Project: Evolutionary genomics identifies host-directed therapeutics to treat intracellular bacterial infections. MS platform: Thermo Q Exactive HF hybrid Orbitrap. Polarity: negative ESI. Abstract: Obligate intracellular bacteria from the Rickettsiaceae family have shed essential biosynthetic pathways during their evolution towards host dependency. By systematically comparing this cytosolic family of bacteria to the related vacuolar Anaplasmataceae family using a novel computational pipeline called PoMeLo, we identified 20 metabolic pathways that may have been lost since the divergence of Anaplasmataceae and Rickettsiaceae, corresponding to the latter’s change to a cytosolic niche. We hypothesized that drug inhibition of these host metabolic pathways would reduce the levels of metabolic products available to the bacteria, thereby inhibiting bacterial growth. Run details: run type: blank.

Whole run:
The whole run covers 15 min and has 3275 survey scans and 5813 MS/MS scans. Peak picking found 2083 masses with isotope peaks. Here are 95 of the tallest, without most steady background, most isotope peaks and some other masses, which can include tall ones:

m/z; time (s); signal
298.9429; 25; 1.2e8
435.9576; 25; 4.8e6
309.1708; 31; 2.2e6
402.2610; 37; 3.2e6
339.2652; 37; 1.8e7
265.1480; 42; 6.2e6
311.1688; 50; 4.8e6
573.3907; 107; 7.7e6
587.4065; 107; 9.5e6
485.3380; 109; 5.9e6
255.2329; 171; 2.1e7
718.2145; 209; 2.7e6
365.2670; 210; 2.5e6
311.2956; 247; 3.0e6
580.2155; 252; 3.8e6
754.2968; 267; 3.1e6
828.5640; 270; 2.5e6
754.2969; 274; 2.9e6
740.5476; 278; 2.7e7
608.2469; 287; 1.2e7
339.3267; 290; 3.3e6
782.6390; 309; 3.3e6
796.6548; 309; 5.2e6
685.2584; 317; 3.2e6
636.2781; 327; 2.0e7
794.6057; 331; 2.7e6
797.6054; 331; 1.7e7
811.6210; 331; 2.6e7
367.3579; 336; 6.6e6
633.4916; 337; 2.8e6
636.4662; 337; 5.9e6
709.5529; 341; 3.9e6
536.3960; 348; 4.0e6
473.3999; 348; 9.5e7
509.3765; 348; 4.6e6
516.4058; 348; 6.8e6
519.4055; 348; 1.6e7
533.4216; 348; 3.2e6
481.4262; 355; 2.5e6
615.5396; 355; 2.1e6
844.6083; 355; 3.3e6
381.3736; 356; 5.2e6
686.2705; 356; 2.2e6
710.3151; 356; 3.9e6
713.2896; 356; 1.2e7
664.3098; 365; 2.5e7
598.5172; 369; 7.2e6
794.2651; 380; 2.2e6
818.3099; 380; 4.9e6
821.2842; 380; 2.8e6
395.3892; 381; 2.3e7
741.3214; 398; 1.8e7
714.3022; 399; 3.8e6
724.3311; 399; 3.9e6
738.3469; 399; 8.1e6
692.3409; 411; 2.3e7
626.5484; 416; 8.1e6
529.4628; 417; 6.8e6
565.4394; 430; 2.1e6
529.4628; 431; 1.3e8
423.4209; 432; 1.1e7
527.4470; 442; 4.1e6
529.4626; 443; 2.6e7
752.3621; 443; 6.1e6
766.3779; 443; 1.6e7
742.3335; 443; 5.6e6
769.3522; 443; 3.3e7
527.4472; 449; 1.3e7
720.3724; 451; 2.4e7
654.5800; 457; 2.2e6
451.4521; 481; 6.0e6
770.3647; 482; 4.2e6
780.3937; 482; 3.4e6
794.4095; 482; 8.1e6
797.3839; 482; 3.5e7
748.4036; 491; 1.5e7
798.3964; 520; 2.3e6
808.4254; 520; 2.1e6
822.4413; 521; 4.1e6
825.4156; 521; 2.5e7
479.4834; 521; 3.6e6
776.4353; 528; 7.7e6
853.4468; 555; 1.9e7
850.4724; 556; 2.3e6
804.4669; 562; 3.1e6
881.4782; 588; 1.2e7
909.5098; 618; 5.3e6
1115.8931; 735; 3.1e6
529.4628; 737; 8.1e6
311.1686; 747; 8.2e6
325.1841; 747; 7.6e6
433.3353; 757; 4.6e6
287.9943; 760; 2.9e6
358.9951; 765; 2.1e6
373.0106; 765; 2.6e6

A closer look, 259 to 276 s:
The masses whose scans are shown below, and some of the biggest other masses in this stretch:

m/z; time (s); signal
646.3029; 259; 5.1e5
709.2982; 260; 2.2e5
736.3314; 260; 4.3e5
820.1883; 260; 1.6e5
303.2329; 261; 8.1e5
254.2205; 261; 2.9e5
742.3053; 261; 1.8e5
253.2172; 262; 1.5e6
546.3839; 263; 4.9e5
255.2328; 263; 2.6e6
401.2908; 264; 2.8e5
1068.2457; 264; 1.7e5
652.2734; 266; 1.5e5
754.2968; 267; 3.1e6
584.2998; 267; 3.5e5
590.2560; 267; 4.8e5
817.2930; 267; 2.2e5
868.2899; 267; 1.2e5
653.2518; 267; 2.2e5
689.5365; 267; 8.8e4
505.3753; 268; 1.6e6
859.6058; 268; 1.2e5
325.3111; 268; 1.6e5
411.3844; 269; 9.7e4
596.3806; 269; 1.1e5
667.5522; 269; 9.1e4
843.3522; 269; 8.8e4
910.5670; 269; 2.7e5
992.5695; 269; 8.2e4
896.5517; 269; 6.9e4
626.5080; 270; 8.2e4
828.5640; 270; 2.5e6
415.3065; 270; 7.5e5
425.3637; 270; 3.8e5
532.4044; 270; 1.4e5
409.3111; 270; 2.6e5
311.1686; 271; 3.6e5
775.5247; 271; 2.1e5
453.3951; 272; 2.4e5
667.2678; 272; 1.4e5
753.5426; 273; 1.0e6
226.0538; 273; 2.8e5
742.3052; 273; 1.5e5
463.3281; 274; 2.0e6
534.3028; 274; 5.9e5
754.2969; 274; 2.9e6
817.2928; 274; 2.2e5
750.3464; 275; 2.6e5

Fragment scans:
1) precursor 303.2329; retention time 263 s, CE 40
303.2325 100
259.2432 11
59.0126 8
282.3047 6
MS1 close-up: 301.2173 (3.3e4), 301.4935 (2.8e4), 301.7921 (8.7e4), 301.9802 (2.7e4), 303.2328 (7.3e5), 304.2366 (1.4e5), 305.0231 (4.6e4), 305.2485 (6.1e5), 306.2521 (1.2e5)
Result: Likely formula C20H32O2 ([M-H]-, ion C20H31O2-).

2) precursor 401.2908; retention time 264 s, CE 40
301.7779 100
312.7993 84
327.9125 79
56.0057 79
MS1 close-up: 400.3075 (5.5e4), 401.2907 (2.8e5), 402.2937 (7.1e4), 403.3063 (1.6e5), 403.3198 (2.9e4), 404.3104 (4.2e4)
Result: Ion formula probably C22H41O6-. Some main peaks are unassigned, so the spectrum may be mixed.

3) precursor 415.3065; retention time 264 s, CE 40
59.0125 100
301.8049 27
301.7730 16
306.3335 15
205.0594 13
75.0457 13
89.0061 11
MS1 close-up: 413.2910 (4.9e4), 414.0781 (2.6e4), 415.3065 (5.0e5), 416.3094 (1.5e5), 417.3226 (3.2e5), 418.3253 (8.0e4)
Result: Ion formula probably C23H43O6-. A better scan would help confirm this.

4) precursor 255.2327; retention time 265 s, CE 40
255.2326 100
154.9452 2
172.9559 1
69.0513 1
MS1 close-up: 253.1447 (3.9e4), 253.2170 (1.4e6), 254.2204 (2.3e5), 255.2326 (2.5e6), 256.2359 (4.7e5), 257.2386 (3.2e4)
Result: Ion formula probably C16H31O2-. A better scan would help confirm this.

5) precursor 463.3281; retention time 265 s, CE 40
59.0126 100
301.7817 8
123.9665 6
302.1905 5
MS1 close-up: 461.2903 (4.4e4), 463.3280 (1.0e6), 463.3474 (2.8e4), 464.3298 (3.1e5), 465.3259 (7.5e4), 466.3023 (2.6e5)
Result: Ion formula probably C24H47O8-. A better scan would help confirm this.

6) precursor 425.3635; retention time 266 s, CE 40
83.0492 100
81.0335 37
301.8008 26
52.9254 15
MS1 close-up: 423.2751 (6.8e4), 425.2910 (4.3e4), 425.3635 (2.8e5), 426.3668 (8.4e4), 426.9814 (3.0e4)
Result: Ion formula probably C26H49O4-.

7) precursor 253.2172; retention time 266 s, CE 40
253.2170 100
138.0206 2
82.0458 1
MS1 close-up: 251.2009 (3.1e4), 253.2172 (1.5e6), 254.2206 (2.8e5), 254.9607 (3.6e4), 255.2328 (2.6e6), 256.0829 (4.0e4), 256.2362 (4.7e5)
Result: Ion formula probably C16H29O2-. A better scan would help confirm this.

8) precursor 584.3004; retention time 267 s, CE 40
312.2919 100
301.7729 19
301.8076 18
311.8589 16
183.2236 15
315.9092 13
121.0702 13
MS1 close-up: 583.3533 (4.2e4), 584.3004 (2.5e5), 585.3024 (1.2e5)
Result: Ranked ion formulas (unconfirmed): C29H47NO9P-, score 0.24.

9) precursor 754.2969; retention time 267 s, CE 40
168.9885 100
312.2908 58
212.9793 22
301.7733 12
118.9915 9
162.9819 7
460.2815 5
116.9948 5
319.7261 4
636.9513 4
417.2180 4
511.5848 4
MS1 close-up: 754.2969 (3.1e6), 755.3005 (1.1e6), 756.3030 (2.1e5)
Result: Unknown.

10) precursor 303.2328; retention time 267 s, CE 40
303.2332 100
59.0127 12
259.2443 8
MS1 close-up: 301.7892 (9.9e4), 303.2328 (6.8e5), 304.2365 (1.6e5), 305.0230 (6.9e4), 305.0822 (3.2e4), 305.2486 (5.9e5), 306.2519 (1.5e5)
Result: Ion formula C20H31O2-; adduct and structure open.

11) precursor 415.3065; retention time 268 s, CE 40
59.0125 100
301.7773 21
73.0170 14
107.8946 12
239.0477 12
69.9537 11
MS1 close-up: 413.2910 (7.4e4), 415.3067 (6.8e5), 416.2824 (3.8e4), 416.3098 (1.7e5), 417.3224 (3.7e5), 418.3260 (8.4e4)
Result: Ion formula probably C23H43O6-.

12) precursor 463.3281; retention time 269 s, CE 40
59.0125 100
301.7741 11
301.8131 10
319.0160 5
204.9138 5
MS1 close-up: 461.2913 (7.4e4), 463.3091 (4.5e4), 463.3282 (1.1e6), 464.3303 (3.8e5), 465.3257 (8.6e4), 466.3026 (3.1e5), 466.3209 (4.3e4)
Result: Ion formula probably C24H47O8-. A better scan would help confirm this.

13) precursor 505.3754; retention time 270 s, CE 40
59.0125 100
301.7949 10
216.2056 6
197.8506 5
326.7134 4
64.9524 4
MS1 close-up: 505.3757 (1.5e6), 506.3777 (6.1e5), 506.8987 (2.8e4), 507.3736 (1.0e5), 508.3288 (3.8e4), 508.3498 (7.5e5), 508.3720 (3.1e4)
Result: Ranked ion formulas (unconfirmed): C28H49N4O4-, score 0.11.

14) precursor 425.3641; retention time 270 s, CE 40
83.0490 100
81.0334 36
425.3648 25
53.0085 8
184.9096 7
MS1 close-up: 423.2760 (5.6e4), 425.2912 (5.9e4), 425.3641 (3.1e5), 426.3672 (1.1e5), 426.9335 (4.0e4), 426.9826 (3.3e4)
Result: Ion formula probably C26H49O4-.

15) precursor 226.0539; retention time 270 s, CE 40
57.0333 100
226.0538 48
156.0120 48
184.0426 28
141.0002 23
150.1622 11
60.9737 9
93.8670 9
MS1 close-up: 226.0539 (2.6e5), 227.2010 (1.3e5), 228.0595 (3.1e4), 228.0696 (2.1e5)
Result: Ion formula C10H12NO3S-; adduct and structure open.

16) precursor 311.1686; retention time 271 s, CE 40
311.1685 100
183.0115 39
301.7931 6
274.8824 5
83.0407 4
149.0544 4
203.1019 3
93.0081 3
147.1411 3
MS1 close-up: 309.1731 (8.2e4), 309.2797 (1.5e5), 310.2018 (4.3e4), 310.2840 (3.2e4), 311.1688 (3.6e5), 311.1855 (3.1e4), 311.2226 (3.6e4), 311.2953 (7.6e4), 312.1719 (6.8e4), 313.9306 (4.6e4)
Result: Ion formula probably C17H27O3S-.
Ranked candidates for C17H28O3S [M-H]-:
- C11-LAS, CCCCCCC(CCCC)c1ccc(S(=O)(=O)O)cc1, p=0.23
- 4-undecan-3-ylbenzenesulfonic acid, CCCCCCCCC(CC)c1ccc(S(=O)(=O)O)cc1, p=0.13
- 4-undecylbenzenesulfonic acid, CCCCCCCCCCCc1ccc(S(=O)(=O)O)cc1, p=0.05
- other, p=0.59
Peak assignments:
- 183.0115 = C8H7O3S-
- 311.1685 = precursor

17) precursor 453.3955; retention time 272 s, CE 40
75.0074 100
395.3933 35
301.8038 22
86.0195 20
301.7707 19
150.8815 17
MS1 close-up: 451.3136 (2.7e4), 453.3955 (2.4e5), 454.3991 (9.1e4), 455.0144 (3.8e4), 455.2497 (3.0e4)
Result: Ion formula probably C28H53O4-.

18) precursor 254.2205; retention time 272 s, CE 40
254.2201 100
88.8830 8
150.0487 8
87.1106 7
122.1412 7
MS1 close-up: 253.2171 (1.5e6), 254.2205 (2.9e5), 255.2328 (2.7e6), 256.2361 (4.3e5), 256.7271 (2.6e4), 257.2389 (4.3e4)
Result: Ion formula probably C16H29O2-. The selected precursor is its M+1 isotope peak.

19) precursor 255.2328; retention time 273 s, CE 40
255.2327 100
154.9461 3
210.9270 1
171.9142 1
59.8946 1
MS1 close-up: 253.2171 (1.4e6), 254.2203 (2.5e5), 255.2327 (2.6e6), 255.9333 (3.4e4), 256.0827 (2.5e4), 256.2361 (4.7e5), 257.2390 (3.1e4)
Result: Ion formula probably C16H31O2-. Possibly formed in the source.

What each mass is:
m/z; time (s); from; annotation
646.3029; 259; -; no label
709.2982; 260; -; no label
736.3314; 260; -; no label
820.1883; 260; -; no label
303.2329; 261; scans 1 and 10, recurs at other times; probably C20H32O2 [M-H]- (perhaps background, or a peak's tail)
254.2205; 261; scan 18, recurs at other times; perhaps an isotope peak of C16H29O2- (perhaps background, or a peak's tail)
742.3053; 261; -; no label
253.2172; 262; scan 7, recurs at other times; tentatively C16H29O2- (perhaps background, or a peak's tail)
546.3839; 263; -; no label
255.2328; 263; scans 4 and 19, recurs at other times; tentatively C16H31O2- (perhaps background, or a peak's tail)
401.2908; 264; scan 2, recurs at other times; tentatively C22H41O6- (the spectrum may be mixed) (perhaps background, or a peak's tail)
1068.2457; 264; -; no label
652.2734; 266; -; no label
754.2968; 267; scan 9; no label
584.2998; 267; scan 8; no label
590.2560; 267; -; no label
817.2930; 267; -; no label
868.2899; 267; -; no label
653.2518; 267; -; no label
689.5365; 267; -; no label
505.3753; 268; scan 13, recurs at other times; no label (perhaps background, or a peak's tail)
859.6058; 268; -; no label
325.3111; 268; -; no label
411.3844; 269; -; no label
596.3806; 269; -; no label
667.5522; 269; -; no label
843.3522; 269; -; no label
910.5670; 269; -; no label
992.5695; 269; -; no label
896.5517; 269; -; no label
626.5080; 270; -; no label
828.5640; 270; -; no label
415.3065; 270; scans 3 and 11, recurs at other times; tentatively C23H43O6- (perhaps background, or a peak's tail)
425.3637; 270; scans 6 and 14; tentatively C26H49O4-
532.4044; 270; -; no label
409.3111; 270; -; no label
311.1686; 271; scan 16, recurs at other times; tentatively C17H27O3S- (perhaps background, or a peak's tail)
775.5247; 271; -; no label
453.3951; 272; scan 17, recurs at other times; tentatively C28H53O4- (perhaps background, or a peak's tail)
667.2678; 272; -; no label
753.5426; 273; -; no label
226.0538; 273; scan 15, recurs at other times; probably C10H12NO3S- (perhaps background, or a peak's tail)
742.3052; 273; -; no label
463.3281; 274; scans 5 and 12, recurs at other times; tentatively C24H47O8- (perhaps background, or a peak's tail)
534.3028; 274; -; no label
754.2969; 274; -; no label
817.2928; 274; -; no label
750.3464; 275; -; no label